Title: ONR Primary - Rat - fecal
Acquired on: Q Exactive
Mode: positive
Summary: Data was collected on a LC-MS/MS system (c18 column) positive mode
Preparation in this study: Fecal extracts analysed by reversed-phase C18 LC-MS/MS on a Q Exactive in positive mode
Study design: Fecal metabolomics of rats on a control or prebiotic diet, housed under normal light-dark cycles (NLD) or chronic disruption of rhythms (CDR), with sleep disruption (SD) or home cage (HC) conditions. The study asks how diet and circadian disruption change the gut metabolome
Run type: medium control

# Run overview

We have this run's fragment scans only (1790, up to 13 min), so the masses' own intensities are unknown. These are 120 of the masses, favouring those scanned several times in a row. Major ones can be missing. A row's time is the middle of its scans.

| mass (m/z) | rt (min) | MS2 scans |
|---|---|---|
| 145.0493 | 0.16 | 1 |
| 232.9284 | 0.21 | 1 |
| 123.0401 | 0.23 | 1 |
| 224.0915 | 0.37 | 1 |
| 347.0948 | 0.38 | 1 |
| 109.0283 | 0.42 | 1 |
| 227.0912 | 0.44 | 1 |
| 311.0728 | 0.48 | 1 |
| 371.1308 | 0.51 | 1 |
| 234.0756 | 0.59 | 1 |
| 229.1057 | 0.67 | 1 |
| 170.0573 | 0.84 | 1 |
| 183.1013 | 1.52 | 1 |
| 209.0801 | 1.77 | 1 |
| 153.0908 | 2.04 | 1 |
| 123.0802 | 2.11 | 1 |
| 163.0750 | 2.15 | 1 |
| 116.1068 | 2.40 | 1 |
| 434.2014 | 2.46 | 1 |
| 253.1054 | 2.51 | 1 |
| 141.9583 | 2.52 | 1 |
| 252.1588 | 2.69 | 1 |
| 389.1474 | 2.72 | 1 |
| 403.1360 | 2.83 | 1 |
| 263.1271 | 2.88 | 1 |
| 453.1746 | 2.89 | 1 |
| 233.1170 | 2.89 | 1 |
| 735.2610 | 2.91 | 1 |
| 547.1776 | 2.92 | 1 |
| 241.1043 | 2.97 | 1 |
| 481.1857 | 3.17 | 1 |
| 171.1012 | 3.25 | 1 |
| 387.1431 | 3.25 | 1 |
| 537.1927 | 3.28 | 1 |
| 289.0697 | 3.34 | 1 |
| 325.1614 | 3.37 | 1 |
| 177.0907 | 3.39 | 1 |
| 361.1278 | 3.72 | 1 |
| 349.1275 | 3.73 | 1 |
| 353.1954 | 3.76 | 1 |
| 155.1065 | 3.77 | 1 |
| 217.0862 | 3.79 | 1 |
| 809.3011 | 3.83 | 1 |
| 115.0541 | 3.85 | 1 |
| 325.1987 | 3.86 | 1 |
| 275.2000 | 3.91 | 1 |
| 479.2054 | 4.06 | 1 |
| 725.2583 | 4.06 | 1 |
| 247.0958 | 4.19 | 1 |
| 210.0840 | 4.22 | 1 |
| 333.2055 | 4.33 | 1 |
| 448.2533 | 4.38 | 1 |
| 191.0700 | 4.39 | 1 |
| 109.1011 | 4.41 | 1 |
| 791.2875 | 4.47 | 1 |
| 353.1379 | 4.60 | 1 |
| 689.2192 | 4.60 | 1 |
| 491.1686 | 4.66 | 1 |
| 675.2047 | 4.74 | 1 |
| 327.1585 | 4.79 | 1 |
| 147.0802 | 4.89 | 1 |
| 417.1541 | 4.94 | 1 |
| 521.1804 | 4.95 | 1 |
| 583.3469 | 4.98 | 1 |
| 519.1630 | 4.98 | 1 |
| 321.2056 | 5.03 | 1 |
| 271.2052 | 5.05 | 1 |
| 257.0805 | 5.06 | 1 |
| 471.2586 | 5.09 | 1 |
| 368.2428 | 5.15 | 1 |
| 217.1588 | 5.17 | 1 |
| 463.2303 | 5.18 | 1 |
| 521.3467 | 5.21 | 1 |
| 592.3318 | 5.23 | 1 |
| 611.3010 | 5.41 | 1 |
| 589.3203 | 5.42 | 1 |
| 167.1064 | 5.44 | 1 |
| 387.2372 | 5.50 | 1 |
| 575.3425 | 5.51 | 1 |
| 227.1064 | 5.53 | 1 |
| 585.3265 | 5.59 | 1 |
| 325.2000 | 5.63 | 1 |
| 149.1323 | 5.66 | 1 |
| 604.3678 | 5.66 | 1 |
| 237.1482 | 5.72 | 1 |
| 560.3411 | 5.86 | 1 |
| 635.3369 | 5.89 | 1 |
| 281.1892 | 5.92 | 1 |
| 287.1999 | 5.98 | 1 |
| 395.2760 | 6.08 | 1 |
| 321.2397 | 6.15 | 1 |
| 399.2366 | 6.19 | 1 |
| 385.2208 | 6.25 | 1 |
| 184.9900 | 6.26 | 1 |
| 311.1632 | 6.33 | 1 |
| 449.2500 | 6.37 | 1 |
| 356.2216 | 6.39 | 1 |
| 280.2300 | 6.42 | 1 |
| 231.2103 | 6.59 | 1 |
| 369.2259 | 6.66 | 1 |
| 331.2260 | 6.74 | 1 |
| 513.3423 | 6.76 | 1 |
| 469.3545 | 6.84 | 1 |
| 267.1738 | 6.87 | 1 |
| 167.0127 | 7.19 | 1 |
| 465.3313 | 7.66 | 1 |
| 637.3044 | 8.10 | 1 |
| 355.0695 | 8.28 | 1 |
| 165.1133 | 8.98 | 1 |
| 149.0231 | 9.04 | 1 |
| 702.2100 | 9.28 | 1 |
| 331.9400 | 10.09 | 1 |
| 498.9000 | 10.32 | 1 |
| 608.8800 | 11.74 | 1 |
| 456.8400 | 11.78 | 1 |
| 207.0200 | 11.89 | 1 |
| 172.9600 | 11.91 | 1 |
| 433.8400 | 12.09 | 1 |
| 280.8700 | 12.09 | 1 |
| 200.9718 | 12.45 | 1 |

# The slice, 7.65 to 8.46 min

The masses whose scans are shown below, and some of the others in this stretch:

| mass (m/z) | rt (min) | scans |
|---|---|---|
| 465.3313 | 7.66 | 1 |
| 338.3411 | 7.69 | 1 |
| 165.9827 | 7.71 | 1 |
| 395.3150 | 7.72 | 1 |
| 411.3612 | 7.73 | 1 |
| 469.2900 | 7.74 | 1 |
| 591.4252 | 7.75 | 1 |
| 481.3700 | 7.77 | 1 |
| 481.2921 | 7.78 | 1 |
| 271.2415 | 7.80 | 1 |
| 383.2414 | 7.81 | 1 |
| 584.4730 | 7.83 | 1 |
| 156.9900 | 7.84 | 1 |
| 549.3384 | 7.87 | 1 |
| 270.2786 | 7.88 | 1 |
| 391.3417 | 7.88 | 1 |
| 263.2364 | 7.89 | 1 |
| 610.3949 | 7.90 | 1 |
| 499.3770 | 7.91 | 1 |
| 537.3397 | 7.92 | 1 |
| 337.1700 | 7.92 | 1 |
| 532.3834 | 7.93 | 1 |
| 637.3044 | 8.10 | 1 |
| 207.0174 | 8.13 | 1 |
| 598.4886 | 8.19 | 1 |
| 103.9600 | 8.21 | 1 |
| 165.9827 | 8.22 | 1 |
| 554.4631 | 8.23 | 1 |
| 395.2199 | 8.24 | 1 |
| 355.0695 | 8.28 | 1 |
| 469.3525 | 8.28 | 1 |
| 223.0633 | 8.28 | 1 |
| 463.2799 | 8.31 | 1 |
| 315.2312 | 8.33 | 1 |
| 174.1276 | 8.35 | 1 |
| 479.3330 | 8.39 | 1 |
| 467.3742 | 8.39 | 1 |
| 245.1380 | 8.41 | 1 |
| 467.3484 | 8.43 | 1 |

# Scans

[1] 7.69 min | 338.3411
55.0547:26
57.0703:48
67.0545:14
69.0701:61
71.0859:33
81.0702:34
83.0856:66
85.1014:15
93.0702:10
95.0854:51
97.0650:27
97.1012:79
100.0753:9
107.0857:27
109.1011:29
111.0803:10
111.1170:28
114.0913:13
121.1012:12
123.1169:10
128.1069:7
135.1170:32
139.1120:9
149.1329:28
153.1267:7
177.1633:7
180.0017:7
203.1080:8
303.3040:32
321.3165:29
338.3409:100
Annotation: FA 22:1 amide, C22H43NO, [M+H]+ (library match). The chain is known only by its carbons and double bonds. Compound class: fatty acid amide.
Peak formulas, by exact mass:
338.3409: C22H44NO+ precursor
303.3040: C22H39+ (H2O + NH3 lost)
177.1633: C13H21+
149.1329: C11H17+
139.1120: C9H15O+ (C13H29N lost)
135.1170: C10H15+
128.1069: C7H14NO+
123.1169: C9H15+
121.1012: C9H13+
114.0913: C6H12NO+
111.1170: C8H15+
111.0803: C7H11O+
109.1011: C8H13+
107.0857: C8H11+
100.0753: C5H10NO+
97.1012: C7H13+
97.0650: C6H9O+
95.0854: C7H11+
93.0702: C7H9+
85.1014: C6H13+
83.0856: C6H11+
81.0702: C6H9+
71.0859: C5H11+
69.0701: C5H9+
67.0545: C5H7+
57.0703: C4H9+
55.0547: C4H7+

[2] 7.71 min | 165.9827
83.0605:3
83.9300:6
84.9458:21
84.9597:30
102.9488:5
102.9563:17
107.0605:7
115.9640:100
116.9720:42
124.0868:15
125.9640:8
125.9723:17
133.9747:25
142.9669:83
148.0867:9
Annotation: Likely inorganic or metal-containing ion. (p = 0.80)

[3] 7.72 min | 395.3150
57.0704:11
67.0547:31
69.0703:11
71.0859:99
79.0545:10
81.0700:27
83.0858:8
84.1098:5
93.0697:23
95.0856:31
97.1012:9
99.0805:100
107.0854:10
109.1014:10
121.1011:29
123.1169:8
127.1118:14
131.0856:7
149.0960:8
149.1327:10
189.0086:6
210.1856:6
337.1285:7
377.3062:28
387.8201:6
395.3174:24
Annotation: The ion is C24H43O4+. (p = 0.94). Likely class: Fatty Acyls.
Peak formulas, by exact mass:
395.3174: C24H43O4+ precursor
377.3062: C24H41O3+ (H2O lost)
149.1327: C11H17+
149.0960: C10H13O+
131.0856: C10H11+
127.1118: C8H15O+
123.1169: C9H15+
121.1011: C9H13+
109.1014: C8H13+
107.0854: C8H11+
99.0805: C6H11O+
97.1012: C7H13+
95.0856: C7H11+
93.0697: C7H9+
83.0858: C6H11+
81.0700: C6H9+
79.0545: C6H7+
71.0859: C5H11+
69.0703: C5H9+
67.0547: C5H7+
57.0704: C4H9+

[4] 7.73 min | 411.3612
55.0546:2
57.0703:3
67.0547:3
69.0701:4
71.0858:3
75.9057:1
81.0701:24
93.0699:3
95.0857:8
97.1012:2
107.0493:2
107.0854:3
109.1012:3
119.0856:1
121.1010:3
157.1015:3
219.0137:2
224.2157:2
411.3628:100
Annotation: The ion is C29H47O+. (p = 1.00). Likely class: Steroids and steroid derivatives.
Peak formulas, by exact mass:
411.3628: C29H47O+ precursor
157.1015: C12H13+
121.1010: C9H13+
119.0856: C9H11+
109.1012: C8H13+
107.0854: C8H11+
107.0493: C7H7O+
97.1012: C7H13+
95.0857: C7H11+
93.0699: C7H9+
81.0701: C6H9+
71.0858: C5H11+
69.0701: C5H9+
67.0547: C5H7+
57.0703: C4H9+
55.0546: C4H7+

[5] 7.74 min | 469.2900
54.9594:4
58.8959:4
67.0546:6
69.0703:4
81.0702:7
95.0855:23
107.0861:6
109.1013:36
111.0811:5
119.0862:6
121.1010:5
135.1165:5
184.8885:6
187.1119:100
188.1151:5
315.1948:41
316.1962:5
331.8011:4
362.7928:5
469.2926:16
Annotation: Small ions: 121.1010 C9H13+, 109.1013 C8H13+, 107.0861 C8H11+, 95.0855 C7H11+, 81.0702 C6H9+, 67.0546 C5H7+.

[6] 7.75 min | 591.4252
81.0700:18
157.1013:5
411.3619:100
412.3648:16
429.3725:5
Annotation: Tentatively CCC(CCC(C)C1CCC2C3C(=O)C=C4CC(OC5OC(CO)C(O)C(O)C5O)CCC4(C)C3CCC12C)C(C)C or a related isomer (C35H58O7, [M+H]+). (p = 0.66). Likely class: Steroids and steroid derivatives.
Peak formulas, by exact mass:
429.3725: C29H49O2+ (C6H10O5 lost)
411.3619: C29H47O+ (C6H12O6 lost)
157.1013: C12H13+
81.0700: C6H9+

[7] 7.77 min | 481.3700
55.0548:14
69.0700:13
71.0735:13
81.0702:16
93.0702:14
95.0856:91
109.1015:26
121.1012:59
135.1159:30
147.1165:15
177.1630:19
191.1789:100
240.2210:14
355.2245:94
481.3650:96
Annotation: Small ions: 147.1165 C11H15+, 121.1012 C9H13+, 109.1015 C8H13+, 95.0856 C7H11+, 93.0702 C7H9+, 81.0702 C6H9+, 69.0700 C5H9+, 55.0548 C4H7+.

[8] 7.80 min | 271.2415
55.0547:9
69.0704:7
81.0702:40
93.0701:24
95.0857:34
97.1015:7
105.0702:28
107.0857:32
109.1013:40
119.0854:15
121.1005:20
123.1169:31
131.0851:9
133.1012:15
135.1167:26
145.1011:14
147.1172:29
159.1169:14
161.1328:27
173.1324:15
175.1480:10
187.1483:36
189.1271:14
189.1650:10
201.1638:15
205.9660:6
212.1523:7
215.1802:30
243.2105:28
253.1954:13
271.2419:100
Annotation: The ion is C20H31+. (p = 1.00).
Peak formulas, by exact mass:
271.2419: C20H31+ precursor
243.2105: C18H27+ (C2H4 lost)
215.1802: C16H23+ (C4H8 lost)
201.1638: C15H21+ (C5H10 lost)
187.1483: C14H19+ (C6H12 lost)
175.1480: C13H19+ (C7H12 lost)
173.1324: C13H17+ (C7H14 lost)
161.1328: C12H17+ (C8H14 lost)
159.1169: C12H15+ (C8H16 lost)
147.1172: C11H15+ (C9H16 lost)
145.1011: C11H13+ (C9H18 lost)
135.1167: C10H15+ (C10H16 lost)
133.1012: C10H13+ (C10H18 lost)
131.0851: C10H11+ (C10H20 lost)
123.1169: C9H15+ (C11H16 lost)
121.1005: C9H13+ (C11H18 lost)
119.0854: C9H11+ (C11H20 lost)
109.1013: C8H13+ (C12H18 lost)
107.0857: C8H11+ (C12H20 lost)
105.0702: C8H9+ (C12H22 lost)
97.1015: C7H13+ (C13H18 lost)
95.0857: C7H11+ (C13H20 lost)
93.0701: C7H9+ (C13H22 lost)
81.0702: C6H9+ (C14H22 lost)
69.0704: C5H9+
55.0547: C4H7+

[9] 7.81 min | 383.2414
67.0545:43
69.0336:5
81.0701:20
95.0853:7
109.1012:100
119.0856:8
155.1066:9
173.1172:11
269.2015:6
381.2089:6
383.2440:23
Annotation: Tentative formulas, best first: C21H35O6+ 0.69. Under C21H35O6+: fragment formulas: 173.1172 C9H17O3+, 155.1066 C9H15O2+, 119.0856 C9H11+, 109.1012 C8H13+, 95.0853 C7H11+, 81.0701 C6H9+, 69.0336 C4H5O+, 67.0545 C5H7+.

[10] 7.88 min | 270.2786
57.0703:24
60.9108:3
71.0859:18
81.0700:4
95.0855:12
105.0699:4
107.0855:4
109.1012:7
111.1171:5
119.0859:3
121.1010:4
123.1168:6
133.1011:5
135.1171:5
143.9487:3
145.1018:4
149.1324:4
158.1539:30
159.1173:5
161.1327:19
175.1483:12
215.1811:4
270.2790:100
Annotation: C17H36NO+; most likely C17H35NO as [M+H]+. No structure assigned. (p = 0.95).
Chance of each structure for C17H35NO [M+H]+:
N,N-bis(2-ethylhexyl)formamide, CCCCC(CC)CN(C=O)CC(CC)CCCC, p=0.10
not listed, p=0.90
Peak formulas, by exact mass:
270.2790: C17H36NO+ precursor
158.1539: C9H20NO+ (C8H16 lost)
135.1171: C10H15+
123.1168: C9H15+
121.1010: C9H13+
111.1171: C8H15+ (C9H21NO lost)
109.1012: C8H13+
107.0855: C8H11+
95.0855: C7H11+
81.0700: C6H9+
71.0859: C5H11+ (C12H25NO lost)
57.0703: C4H9+

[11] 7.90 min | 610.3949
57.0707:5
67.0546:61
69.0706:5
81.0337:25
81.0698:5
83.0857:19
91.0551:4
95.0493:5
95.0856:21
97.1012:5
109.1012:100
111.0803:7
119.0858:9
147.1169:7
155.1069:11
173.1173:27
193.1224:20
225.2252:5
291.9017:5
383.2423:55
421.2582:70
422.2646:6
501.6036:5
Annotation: Small ions: 173.1173 C9H17O3+, 155.1069 C9H15O2+, 147.1169 C11H15+, 119.0858 C9H11+, 111.0803 C7H11O+, 109.1012 C8H13+, 95.0856 C7H11+, 95.0493 C6H7O+, 83.0857 C6H11+, 81.0698 C6H9+, 81.0337 C5H5O+, 67.0546 C5H7+. Tentative formulas, best first: C33H56NO9+ 0.38.

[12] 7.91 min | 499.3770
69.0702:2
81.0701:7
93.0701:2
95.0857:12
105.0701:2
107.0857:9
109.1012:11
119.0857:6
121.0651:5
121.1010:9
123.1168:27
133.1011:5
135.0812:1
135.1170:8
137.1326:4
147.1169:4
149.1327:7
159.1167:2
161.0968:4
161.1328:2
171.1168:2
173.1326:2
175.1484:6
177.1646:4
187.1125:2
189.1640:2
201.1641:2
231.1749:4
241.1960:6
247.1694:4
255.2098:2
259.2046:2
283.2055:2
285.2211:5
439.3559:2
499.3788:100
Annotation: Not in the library, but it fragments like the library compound (CC(C(O)C=CC(C)(C)O)C1CCC2(C)C3C(=O)C=C4C(CCC(O)C4(C)C)C3(C)CCC12C) offset by +26.0157 = +C2H2. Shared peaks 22, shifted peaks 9. So [M+H]+ of C32H50O4. Treat the relationship as a lead only.
Peak formulas, by exact mass:
499.3788: C32H51O4+ precursor
241.1960: C18H25+
231.1749: C16H23O+
201.1641: C15H21+
189.1640: C14H21+
187.1125: C13H15O+
175.1484: C13H19+
173.1326: C13H17+
171.1168: C13H15+
161.1328: C12H17+
161.0968: C11H13O+
159.1167: C12H15+
149.1327: C11H17+
147.1169: C11H15+
135.1170: C10H15+
135.0812: C9H11O+
133.1011: C10H13+
123.1168: C9H15+
121.1010: C9H13+
121.0651: C8H9O+
119.0857: C9H11+
109.1012: C8H13+
107.0857: C8H11+
105.0701: C8H9+
95.0857: C7H11+
93.0701: C7H9+
81.0701: C6H9+
69.0702: C5H9+

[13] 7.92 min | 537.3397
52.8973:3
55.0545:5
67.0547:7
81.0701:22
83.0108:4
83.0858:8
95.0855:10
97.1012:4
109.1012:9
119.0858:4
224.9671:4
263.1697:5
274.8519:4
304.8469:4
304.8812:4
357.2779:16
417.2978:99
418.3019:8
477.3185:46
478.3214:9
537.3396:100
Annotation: C28H50NaO8+; most likely C28H50O8 as [M+Na]+. No structure assigned. This ion alone may not settle the call. (p = 0.93).
Peak formulas, by exact mass:
537.3396: C28H50NaO8+ precursor
477.3185: C26H46NaO6+ (C2H4O2 lost)
417.2978: C24H42NaO4+ (C4H8O4 lost)
119.0858: C9H11+
109.1012: C8H13+
95.0855: C7H11+
83.0858: C6H11+
83.0108: C2H4NaO2+
81.0701: C6H9+
67.0547: C5H7+
55.0545: C4H7+

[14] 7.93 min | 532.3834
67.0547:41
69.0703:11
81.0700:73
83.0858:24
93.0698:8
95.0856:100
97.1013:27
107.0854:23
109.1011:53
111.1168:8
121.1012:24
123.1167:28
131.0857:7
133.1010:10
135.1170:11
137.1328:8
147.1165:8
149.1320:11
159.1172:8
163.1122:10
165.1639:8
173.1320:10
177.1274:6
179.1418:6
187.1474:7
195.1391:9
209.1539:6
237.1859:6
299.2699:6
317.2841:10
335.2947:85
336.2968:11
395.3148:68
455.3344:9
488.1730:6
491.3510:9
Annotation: Comes out with scan 13, and together they fit one molecule, C28H50O8, as [M+Na]+ there and [M+NH4]+ here. Tentatively 8,9,13-triacetyloxydocosanoic acid, CCCCCCCCCC(CCCC(OC(C)=O)C(CCCCCCC(=O)O)OC(C)=O)OC(C)=O or a related isomer (C28H50O8, [M+NH4]+). (p = 0.50).
Peak formulas, by exact mass:
395.3148: C24H43O4+ (C4H11NO4 lost)
335.2947: C22H39O2+ (C6H15NO6 lost)
209.1539: C13H21O2+
187.1474: C14H19+
177.1274: C12H17O+
173.1320: C13H17+
165.1639: C12H21+
163.1122: C11H15O+
159.1172: C12H15+
149.1320: C11H17+
147.1165: C11H15+
137.1328: C10H17+
135.1170: C10H15+
133.1010: C10H13+
131.0857: C10H11+
123.1167: C9H15+
121.1012: C9H13+
111.1168: C8H15+
109.1011: C8H13+
107.0854: C8H11+
97.1013: C7H13+
95.0856: C7H11+
93.0698: C7H9+
83.0858: C6H11+
81.0700: C6H9+
69.0703: C5H9+
67.0547: C5H7+

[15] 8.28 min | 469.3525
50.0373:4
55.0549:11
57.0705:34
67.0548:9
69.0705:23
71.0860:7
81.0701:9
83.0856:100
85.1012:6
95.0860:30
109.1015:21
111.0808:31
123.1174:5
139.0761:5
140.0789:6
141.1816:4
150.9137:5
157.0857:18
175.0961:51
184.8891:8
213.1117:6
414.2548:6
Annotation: Best ion formula, uncertain: C27H49O6+. (p = 0.88).
Peak formulas, by exact mass:
213.1117: C11H17O4+
175.0961: C8H15O4+
157.0857: C8H13O3+
139.0761: C8H11O2+
123.1174: C9H15+
111.0808: C7H11O+
109.1015: C8H13+
95.0860: C7H11+
85.1012: C6H13+
83.0856: C6H11+
81.0701: C6H9+
71.0860: C5H11+
69.0705: C5H9+
67.0548: C5H7+
57.0705: C4H9+
55.0549: C4H7+

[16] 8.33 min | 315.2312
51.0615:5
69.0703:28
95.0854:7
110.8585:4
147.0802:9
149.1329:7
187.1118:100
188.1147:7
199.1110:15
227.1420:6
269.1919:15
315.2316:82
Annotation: The ion is C21H31O2+. (p = 0.99).
Peak formulas, by exact mass:
315.2316: C21H31O2+ precursor
227.1420: C16H19O+ (C5H12O lost)
199.1110: C14H15O+ (C7H16O lost)
187.1118: C13H15O+ (C8H16O lost)
149.1329: C11H17+ (C10H14O2 lost)
147.0802: C10H11O+ (C11H20O lost)
95.0854: C7H11+
69.0703: C5H9+

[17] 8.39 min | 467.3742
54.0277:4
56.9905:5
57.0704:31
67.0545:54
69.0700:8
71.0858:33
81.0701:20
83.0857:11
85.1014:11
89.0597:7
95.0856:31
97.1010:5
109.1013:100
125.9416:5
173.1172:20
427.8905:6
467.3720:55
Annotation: Best ion formula, uncertain: C28H51O5+. (p = 0.81).
Peak formulas, by exact mass:
467.3720: C28H51O5+ precursor
173.1172: C9H17O3+
109.1013: C8H13+
97.1010: C7H13+
95.0856: C7H11+
85.1014: C6H13+
83.0857: C6H11+
81.0701: C6H9+
71.0858: C5H11+
69.0700: C5H9+
67.0545: C5H7+
57.0704: C4H9+

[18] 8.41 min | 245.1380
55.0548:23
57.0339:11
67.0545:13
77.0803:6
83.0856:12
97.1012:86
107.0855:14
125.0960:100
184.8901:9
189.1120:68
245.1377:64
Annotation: The ion is C12H21O5+. (p = 1.00).
Peak formulas, by exact mass:
245.1377: C12H21O5+ precursor
189.1120: C9H17O4+ (C3H4O lost)
125.0960: C8H13O+ (C4H8O4 lost)
107.0855: C8H11+ (C4H10O5 lost)
97.1012: C7H13+ (C5H8O5 lost)
83.0856: C6H11+ (C6H10O5 lost)
67.0545: C5H7+ (C7H14O5 lost)
57.0339: C3H5O+ (C9H16O4 lost)
55.0548: C4H7+ (C8H14O5 lost)

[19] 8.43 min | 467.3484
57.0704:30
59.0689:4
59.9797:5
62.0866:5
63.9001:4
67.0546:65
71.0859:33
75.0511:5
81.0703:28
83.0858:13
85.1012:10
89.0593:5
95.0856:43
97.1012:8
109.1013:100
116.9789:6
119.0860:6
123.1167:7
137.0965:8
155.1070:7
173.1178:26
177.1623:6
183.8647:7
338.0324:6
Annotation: Best ion formula, uncertain: C29H48NaO3+. This ion alone may not settle the call. (p = 0.53).
Peak formulas, by exact mass:
173.1178: C9H17O3+
155.1070: C9H15O2+
137.0965: C9H13O+
123.1167: C9H15+
119.0860: C9H11+
109.1013: C8H13+
97.1012: C7H13+
95.0856: C7H11+
85.1012: C6H13+
83.0858: C6H11+
81.0703: C6H9+
71.0859: C5H11+
67.0546: C5H7+
57.0704: C4H9+

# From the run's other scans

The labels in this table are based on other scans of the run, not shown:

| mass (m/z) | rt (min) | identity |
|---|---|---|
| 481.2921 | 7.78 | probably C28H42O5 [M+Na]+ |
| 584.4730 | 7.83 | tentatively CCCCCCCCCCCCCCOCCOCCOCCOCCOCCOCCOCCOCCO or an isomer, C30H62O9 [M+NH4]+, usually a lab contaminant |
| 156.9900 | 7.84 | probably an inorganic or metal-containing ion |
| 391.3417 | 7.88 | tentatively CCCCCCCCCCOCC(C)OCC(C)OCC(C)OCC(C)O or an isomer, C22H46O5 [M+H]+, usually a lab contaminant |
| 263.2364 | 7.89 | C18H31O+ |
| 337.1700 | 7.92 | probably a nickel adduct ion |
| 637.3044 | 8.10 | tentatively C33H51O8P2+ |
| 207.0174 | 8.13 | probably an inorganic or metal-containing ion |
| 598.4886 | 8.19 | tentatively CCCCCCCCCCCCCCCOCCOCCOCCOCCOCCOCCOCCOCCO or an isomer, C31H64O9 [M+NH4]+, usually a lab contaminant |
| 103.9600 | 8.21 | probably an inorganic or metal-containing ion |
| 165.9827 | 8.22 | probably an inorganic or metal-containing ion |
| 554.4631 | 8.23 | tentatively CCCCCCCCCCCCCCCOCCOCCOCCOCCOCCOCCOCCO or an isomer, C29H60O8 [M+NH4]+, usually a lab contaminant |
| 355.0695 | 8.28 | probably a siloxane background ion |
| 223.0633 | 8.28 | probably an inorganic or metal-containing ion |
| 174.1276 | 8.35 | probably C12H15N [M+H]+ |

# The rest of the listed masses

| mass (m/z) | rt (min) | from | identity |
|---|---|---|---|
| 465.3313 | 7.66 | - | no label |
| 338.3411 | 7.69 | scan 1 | putatively FA 22:1 amide, C22H43NO [M+H]+, usually a lab contaminant |
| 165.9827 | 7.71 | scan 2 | probably an inorganic or metal-containing ion |
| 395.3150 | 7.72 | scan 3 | C24H43O4+ |
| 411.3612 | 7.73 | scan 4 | C29H47O+ |
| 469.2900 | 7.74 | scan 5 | no label |
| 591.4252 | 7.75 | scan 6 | tentatively CCC(CCC(C)C1CCC2C3C(=O)C=C4CC(OC5OC(CO)C(O)C(O)C5O)CCC4(C)C3CCC12C)C(C)C or an isomer, C35H58O7 [M+H]+ |
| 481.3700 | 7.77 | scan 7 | no label |
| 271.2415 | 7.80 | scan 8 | C20H31+ |
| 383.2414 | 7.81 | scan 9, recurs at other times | no label (perhaps background, or a peak's tail) |
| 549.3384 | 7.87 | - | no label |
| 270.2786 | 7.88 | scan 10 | probably C17H35NO [M+H]+ |
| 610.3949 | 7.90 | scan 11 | no label |
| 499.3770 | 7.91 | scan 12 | probably C32H50O4 [M+H]+ |
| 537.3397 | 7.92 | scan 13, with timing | probably [M+Na]+ of the molecule that gives 532.3834 (tentatively 8,9,13-triacetyloxydocosanoic acid or an isomer) |
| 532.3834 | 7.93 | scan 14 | tentatively 8,9,13-triacetyloxydocosanoic acid or an isomer, C28H50O8 [M+NH4]+ |
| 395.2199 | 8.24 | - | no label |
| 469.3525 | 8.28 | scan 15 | tentatively C27H49O6+ |
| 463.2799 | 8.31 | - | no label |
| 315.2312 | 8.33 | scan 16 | C21H31O2+ |
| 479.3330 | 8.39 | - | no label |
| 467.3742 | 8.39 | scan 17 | tentatively C28H51O5+ |
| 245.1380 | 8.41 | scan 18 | C12H21O5+ |
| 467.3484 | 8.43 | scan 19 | tentatively C29H48NaO3+ |

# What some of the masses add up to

- At 7.93 min, 2 masses probably come from one molecule, tentatively 8,9,13-triacetyloxydocosanoic acid or an isomer (C28H50O8): 532.3834 [M+NH4]+ and 537.3397 [M+Na]+.